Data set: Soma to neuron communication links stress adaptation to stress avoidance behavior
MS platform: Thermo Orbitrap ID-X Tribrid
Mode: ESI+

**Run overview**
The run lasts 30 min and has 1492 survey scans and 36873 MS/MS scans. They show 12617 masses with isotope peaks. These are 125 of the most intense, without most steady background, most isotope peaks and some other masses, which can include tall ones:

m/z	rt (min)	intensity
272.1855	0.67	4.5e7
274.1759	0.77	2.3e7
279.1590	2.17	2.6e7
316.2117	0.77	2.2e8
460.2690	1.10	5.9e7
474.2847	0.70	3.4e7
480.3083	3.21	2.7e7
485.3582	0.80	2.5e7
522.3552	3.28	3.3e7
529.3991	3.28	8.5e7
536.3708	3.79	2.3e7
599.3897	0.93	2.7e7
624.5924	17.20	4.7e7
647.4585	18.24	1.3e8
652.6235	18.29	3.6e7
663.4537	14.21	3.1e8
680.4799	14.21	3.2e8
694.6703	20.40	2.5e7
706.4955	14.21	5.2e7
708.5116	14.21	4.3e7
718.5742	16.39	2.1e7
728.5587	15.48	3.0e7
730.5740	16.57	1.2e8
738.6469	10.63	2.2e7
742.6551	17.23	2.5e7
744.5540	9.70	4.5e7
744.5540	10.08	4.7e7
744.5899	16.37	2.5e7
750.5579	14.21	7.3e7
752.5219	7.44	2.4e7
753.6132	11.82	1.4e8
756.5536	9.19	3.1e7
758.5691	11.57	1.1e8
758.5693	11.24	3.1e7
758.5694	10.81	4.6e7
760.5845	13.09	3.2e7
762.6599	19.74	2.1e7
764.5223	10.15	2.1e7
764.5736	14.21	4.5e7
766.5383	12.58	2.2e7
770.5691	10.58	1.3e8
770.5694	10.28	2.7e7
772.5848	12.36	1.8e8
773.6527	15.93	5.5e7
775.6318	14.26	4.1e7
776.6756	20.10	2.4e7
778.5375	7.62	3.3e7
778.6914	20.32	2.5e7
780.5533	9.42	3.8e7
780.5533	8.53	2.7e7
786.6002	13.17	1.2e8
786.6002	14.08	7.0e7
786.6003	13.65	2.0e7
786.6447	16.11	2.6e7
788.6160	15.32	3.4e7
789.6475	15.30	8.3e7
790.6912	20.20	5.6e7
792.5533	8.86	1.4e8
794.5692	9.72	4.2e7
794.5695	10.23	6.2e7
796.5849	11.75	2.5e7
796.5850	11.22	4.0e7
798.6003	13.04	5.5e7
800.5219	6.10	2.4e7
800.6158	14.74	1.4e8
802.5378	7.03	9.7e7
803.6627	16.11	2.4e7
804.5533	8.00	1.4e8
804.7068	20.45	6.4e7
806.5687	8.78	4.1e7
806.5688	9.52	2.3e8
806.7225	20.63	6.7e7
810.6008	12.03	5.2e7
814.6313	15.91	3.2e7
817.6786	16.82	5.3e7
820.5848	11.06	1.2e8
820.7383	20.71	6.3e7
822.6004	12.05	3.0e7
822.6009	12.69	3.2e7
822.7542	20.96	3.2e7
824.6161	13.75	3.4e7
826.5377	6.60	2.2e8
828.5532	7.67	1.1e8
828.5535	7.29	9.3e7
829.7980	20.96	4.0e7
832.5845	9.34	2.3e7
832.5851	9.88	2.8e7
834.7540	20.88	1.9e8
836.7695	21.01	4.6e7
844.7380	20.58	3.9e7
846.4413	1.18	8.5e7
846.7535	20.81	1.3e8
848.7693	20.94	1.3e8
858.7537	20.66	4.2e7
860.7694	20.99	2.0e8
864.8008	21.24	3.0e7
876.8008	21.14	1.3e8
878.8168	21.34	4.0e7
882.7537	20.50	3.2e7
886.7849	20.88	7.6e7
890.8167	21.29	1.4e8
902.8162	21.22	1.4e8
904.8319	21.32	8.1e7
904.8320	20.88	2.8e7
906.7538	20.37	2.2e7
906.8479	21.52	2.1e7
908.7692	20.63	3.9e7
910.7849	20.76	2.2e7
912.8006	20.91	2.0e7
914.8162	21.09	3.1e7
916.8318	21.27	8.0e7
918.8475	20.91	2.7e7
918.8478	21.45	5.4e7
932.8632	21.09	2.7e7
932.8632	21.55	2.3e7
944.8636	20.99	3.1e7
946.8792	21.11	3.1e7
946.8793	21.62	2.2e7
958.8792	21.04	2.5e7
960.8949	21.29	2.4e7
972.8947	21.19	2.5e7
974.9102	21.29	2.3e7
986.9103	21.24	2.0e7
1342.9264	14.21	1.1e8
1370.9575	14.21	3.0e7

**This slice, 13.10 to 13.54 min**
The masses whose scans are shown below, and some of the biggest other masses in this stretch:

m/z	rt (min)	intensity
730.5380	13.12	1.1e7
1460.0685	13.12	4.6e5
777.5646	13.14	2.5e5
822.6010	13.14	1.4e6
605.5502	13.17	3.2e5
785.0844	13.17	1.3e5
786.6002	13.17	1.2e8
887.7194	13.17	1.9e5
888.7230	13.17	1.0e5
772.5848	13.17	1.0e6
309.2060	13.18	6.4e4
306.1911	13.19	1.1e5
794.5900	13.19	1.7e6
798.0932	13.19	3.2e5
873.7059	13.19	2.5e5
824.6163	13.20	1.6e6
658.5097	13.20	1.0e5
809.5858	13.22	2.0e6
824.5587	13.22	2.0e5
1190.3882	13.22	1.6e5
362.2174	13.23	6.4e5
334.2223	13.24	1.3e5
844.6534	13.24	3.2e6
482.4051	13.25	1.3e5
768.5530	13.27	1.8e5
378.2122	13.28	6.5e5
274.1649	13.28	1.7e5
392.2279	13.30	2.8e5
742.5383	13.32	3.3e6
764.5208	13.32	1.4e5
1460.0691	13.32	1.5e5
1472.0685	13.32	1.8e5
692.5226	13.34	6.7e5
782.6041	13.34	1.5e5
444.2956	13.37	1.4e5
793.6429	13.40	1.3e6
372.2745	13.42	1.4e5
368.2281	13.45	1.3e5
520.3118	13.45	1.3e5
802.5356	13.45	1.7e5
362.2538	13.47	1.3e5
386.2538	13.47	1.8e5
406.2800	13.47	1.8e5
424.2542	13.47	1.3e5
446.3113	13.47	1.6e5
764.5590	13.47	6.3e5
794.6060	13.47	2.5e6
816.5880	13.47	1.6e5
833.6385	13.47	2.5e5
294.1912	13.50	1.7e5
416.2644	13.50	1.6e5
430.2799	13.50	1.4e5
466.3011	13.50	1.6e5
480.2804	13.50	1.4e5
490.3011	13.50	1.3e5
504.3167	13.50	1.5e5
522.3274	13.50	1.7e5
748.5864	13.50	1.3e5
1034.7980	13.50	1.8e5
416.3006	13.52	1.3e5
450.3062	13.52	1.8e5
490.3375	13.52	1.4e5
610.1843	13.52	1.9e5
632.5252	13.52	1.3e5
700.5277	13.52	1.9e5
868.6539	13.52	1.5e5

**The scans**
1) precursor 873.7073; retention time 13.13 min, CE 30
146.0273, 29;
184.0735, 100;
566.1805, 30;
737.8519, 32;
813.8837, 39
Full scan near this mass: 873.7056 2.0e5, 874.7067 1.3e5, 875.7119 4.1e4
Ion formula probably C49H98N2O8P+.
Peaks: m/z 184.0735 C5H15NO4P+

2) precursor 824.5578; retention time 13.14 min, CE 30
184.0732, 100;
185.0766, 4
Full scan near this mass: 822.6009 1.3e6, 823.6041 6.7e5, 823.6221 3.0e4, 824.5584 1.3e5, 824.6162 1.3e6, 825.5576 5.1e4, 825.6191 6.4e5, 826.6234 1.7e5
[M+K]+ of C44H84NO8P; a weak lead is PE-NMe(16:0/22:2(13Z,16Z)), CCCCCC=CCC=CCCCCCCCCCCCC(=O)OC(COC(=O)CCCCCCCCCCCCCCC)COP(=O)(O)OCCNC or something close to it. Another ion of the same compound would help confirm this. The spectrum may be mixed.

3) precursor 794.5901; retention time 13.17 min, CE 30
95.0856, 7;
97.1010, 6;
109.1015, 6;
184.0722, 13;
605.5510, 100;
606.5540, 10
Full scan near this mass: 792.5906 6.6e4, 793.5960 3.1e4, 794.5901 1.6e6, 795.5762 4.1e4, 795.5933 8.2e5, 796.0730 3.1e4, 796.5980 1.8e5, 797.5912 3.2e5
Ion C42H85NO10P+, likely [M+NH4]+ of C42H81O10P; structure open. Likely class: Glycerophospholipids.
Peaks: m/z 95.0856 C7H11+; m/z 97.1010 C7H13+; m/z 109.1015 C8H13+; m/z 184.0722 C5H15NO4P+; m/z 605.5510 C39H73O4+

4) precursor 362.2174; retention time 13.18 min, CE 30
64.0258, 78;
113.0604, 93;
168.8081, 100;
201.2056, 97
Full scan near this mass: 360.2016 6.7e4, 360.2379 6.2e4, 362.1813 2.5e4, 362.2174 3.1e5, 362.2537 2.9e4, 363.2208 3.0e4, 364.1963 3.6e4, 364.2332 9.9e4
The ion is C17H32NO7+. A better scan would help confirm this.

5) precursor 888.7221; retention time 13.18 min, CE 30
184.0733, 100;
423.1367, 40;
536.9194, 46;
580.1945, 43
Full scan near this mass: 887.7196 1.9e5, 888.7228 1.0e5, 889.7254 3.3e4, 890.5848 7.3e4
Ion formula probably C50H100N2O8P+. What was isolated is the M+1 isotope of that ion.

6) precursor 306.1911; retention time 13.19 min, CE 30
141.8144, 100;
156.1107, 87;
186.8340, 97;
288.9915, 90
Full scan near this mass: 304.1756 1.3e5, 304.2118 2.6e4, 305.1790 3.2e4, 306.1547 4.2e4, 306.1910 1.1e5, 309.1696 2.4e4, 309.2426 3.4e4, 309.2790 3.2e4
The ion is C14H28NO6+. Another ion of the same compound would help confirm this. Some main peaks are unassigned, so the spectrum may be mixed.

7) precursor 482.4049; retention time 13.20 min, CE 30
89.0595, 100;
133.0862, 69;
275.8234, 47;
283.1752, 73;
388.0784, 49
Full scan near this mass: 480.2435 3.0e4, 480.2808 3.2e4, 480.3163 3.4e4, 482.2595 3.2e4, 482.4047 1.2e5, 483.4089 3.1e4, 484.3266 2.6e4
Ion C25H56NO7+, likely [M+NH4]+ of C25H52O7; structure open. A better scan would help confirm this.
Peaks: m/z 283.1752 C12H27O7+

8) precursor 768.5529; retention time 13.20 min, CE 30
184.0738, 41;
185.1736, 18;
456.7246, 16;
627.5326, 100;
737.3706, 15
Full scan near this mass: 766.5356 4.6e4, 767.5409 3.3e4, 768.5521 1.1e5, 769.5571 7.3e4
The ion is C43H79NO8P+.
Peaks: m/z 184.0738 C5H15NO4P+; m/z 627.5326 C41H71O4+

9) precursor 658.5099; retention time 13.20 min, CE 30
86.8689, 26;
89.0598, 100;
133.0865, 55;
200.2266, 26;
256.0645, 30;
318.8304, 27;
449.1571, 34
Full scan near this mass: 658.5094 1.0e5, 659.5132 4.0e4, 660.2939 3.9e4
Ion C33H72NO11+, likely [M+NH4]+ of C33H68O11; structure open.
Peaks: m/z 89.0598 C4H9O2+; m/z 133.0865 C6H13O3+
Possible structures for C33H68O11 [M+NH4]+ (probability): C13-Alcohol-10-ethoxylate, CCCCCCCCCCCCCOCCOCCOCCOCCOCCOCCOCCOCCOCCOCCO: 0.20; CCCCCCCOCCOCCOCCOCCOCCOCCOCCOCCOCCOCCOCCCCCC: 0.03; none of these: 0.77

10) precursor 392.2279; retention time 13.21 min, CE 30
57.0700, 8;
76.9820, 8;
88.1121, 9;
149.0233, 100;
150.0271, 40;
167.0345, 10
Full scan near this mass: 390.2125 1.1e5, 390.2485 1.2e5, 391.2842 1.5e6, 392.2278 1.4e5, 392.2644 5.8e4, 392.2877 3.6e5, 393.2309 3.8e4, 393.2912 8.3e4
Ion formula probably C18H34NO8+. The call may need more than this one scan. The spectrum may be mixed.
Peaks: m/z 57.0700 C4H9+; m/z 149.0233 C8H5O3+; m/z 167.0345 C8H7O4+

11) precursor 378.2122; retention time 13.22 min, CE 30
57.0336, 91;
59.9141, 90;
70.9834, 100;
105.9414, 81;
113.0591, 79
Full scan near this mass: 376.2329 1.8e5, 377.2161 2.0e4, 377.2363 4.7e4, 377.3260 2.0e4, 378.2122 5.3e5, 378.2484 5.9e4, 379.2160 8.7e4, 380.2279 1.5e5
The ion is C17H32NO8+. A better scan would help confirm this. Some main peaks are unassigned, so the spectrum may be mixed.

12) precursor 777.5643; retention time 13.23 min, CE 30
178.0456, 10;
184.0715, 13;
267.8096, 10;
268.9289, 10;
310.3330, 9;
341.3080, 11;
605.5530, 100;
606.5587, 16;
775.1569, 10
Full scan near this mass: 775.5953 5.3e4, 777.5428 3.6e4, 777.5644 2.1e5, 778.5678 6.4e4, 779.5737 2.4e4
Elutes with scan 3, and the two masses fit one molecule, C42H81O10P, as [M+NH4]+ there and [M+H]+ here. So this ion is probably C42H82O10P+.

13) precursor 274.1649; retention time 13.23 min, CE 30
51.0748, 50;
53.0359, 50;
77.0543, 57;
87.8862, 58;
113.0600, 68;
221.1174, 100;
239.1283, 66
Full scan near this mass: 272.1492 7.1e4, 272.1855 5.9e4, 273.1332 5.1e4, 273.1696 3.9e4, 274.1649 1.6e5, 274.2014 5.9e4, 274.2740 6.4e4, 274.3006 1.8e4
Ion C13H24NO5+, likely [M+NH4]+ of C13H20O5; structure open. A better scan would help confirm this.
Peaks: m/z 113.0600 C6H9O2+; m/z 221.1174 C13H17O3+ loss of 2 H2O + NH3; m/z 239.1283 C13H19O4+ loss of H2O + NH3

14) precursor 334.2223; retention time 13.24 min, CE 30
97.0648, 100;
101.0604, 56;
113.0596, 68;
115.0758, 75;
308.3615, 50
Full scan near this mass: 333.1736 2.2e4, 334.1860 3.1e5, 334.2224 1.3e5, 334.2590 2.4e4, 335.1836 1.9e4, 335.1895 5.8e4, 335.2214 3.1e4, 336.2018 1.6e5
The ion is C16H32NO6+.
Peaks: m/z 97.0648 C6H9O+; m/z 101.0604 C5H9O2+; m/z 113.0596 C6H9O2+; m/z 115.0758 C6H11O2+

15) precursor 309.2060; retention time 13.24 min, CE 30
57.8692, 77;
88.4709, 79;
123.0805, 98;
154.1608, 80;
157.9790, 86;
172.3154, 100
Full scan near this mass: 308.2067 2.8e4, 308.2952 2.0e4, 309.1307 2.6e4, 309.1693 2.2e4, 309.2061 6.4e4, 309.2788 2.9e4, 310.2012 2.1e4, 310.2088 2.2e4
Ion formula probably C18H29O4+. Some main peaks are unassigned, so the spectrum may be mixed. The spectrum may be mixed.

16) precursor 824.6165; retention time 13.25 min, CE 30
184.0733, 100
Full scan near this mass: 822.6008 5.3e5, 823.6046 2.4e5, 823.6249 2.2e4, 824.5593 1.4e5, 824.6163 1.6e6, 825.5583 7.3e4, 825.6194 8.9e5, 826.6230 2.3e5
Ion C47H87NO8P+, likely [M+H]+ of C47H86NO8P; structure open.
Peaks: m/z 184.0733 C5H15NO4P+

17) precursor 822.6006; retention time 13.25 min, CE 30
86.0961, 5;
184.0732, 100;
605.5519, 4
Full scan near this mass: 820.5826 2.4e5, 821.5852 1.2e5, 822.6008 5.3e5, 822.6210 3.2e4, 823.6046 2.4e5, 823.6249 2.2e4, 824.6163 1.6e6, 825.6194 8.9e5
Ion formula probably C47H85NO8P+.
Peaks: m/z 86.0961 C5H12N+; m/z 184.0732 C5H15NO4P+

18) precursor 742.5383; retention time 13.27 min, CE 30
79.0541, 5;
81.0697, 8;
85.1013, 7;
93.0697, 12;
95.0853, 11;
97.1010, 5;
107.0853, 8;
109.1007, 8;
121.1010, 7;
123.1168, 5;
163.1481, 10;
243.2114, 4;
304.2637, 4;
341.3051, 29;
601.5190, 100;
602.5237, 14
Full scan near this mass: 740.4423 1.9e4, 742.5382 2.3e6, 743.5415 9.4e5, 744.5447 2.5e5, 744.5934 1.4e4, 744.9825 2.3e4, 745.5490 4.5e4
Level 3: PE 36:3 | C41H76NO8P | [M+H]+.
Peaks: m/z 79.0541 C6H7+; m/z 81.0697 C6H9+; m/z 85.1013 C6H13+; m/z 93.0697 C7H9+; m/z 95.0853 C7H11+; m/z 97.1010 C7H13+; m/z 107.0853 C8H11+; m/z 109.1007 C8H13+; m/z 121.1010 C9H13+; m/z 123.1168 C9H15+; m/z 163.1481 C12H19+; m/z 304.2637 C20H34NO+; m/z 341.3051 C21H41O3+; m/z 601.5190 C39H69O4+

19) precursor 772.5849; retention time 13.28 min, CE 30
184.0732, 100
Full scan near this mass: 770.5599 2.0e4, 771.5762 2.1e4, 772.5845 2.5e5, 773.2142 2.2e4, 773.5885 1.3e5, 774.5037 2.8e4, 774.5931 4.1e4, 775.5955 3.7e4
The ion is C43H83NO8P+.
Peaks: m/z 184.0732 C5H15NO4P+

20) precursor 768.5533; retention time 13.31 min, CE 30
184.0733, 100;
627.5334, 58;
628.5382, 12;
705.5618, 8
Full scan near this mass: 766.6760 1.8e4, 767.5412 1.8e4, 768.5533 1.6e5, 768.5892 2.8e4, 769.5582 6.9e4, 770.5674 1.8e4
The ion is C43H79NO8P+.
Peaks: m/z 184.0733 C5H15NO4P+; m/z 627.5334 C41H71O4+

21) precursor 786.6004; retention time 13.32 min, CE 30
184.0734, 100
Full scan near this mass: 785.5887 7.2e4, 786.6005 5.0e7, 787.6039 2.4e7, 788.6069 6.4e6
Comes out with scan 2, and the two masses fit one molecule, C44H84NO8P, as [M+K]+ there and [M+H]+ here. The ion is then C44H85NO8P+.
Peaks: m/z 184.0734 C5H15NO4P+

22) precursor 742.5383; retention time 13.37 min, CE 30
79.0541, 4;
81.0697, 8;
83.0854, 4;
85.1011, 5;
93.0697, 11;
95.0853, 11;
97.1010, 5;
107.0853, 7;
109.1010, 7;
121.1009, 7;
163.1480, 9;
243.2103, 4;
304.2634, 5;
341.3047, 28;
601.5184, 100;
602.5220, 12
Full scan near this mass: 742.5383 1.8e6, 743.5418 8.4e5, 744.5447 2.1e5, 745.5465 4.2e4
Fragments are those of a phosphatidylethanolamine. Mass fits PE 36:3, C41H76NO8P, as [M+H]+.
Peaks: m/z 79.0541 C6H7+; m/z 81.0697 C6H9+; m/z 83.0854 C6H11+; m/z 85.1011 C6H13+; m/z 93.0697 C7H9+; m/z 95.0853 C7H11+; m/z 97.1010 C7H13+; m/z 107.0853 C8H11+; m/z 109.1010 C8H13+; m/z 121.1009 C9H13+; m/z 163.1480 C12H19+; m/z 243.2103 C18H27+; m/z 304.2634 C20H34NO+; m/z 341.3047 C21H41O3+; m/z 601.5184 C39H69O4+

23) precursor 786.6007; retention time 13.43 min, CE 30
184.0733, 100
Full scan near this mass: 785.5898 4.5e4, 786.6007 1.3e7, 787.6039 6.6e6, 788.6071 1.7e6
This mass peaks at the same time as that of scan 2, and together they fit one molecule, C44H84NO8P, as [M+K]+ there and [M+H]+ here. The ion is then C44H85NO8P+.
Peaks: m/z 184.0733 C5H15NO4P+

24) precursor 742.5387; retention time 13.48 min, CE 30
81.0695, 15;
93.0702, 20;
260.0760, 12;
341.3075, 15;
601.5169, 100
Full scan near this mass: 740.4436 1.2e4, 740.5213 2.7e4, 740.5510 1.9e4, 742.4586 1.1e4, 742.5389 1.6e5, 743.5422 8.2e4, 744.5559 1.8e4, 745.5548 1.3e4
PE 36:3, C41H76NO8P, [M+H]+; phosphatidylethanolamine by its class-specific fragments. Only the total of carbons and double bonds is known.
Peaks: m/z 81.0695 C6H9+; m/z 93.0702 C7H9+; m/z 341.3075 C24H39N+•; m/z 601.5169 C39H69O4+

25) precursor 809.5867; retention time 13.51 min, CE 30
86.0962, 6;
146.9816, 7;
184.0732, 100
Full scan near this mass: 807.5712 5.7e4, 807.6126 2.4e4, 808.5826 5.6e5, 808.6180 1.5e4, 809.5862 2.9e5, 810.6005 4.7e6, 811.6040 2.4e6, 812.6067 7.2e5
Ion formula probably C44H84NNaO8P+. What was isolated is the M+1 isotope of that ion.

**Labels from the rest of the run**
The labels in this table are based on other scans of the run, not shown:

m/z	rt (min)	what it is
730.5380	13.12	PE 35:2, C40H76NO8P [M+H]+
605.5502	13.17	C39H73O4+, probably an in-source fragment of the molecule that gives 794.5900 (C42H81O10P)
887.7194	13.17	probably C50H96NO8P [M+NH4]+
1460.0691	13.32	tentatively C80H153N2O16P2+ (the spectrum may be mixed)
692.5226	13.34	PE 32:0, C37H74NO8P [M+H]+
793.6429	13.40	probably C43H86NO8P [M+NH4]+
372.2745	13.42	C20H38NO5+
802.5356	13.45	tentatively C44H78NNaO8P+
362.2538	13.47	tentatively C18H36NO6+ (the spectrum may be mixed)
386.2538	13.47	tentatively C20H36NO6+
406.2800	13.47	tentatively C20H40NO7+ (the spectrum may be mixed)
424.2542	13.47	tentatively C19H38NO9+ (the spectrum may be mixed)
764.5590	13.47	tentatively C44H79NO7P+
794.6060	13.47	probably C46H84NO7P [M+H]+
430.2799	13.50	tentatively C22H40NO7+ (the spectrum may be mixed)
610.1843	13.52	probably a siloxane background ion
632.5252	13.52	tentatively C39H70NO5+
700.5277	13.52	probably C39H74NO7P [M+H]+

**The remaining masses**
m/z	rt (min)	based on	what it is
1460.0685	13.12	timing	probably [2M+H]+ of the molecule that gives 730.5380 (PE 35:2)
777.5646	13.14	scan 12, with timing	probably [M+H]+ of the molecule that gives 794.5900 (C42H81O10P)
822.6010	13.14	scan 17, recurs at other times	tentatively C47H85NO8P+ (perhaps background, or a peak's tail)
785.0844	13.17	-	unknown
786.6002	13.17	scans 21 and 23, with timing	probably [M+H]+ of the molecule that gives 824.5587 (tentatively PE-NMe(16:0/22:2(13Z,16Z)) or an isomer)
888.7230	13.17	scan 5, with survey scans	probably an isotope peak of 887.7194
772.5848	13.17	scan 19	C43H83NO8P+
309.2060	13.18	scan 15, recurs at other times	tentatively C18H29O4+ (the spectrum may be mixed) (perhaps background, or a peak's tail)
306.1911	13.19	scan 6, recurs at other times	probably C14H28NO6+ (the spectrum may be mixed) (perhaps background, or a peak's tail)
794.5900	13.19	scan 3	probably C42H81O10P [M+NH4]+
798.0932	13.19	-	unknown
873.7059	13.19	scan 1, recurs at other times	tentatively C49H98N2O8P+ (perhaps background, or a peak's tail)
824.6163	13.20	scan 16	probably C47H86NO8P [M+H]+
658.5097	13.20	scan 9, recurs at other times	probably C33H68O11 [M+NH4]+ (perhaps background, or a peak's tail)
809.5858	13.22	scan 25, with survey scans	probably an isotope peak of 808.5822
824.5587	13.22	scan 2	tentatively PE-NMe(16:0/22:2(13Z,16Z)) or an isomer, C44H84NO8P [M+K]+ (the spectrum may be mixed)
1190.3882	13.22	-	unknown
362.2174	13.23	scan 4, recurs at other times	probably C17H32NO7+ (perhaps background, or a peak's tail)
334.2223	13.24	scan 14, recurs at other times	C16H32NO6+ (perhaps background, or a peak's tail)
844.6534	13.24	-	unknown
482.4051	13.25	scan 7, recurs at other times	probably C25H52O7 [M+NH4]+ (perhaps background, or a peak's tail)
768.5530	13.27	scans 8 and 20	C43H79NO8P+
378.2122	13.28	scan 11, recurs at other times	probably C17H32NO8+ (the spectrum may be mixed) (perhaps background, or a peak's tail)
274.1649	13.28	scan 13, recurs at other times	probably C13H20O5 [M+NH4]+ (perhaps background, or a peak's tail)
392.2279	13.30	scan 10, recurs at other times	tentatively C18H34NO8+ (the spectrum may be mixed) (perhaps background, or a peak's tail)
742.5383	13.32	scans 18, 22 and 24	PE 36:3, C41H76NO8P [M+H]+
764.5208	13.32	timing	probably [M+Na]+ of the molecule that gives 742.5383 (PE 36:3)
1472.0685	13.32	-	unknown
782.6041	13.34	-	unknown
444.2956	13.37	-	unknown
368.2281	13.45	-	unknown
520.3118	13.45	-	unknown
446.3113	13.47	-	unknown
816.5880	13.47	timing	probably [M+Na]+ of the molecule that gives 794.6060 (C46H84NO7P)
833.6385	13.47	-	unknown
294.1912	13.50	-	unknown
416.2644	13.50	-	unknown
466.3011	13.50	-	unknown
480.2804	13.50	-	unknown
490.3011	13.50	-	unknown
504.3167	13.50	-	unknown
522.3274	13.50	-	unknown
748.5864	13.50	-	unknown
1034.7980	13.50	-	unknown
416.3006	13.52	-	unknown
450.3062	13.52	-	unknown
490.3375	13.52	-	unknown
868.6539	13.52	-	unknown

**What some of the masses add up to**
- At 13.12 min, 2 masses probably come from one molecule, PE 35:2 (C40H76NO8P): 730.5380 [M+H]+ and 1460.0685 [2M+H]+.
- At 13.19 min, 3 masses probably come from one molecule, C42H81O10P: 794.5900 [M+NH4]+, 777.5646 [M+H]+ and 605.5502 fragment.
- At 13.22 min, 2 masses probably come from one molecule, tentatively PE-NMe(16:0/22:2(13Z,16Z)) or an isomer (C44H84NO8P): 824.5587 [M+K]+ and 786.6002 [M+H]+.
- At 13.32 min, 2 masses probably come from one molecule, PE 36:3 (C41H76NO8P): 742.5383 [M+H]+ and 764.5208 [M+Na]+.
- At 13.47 min, 2 masses probably come from one molecule, C46H84NO7P: 794.6060 [M+H]+ and 816.5880 [M+Na]+.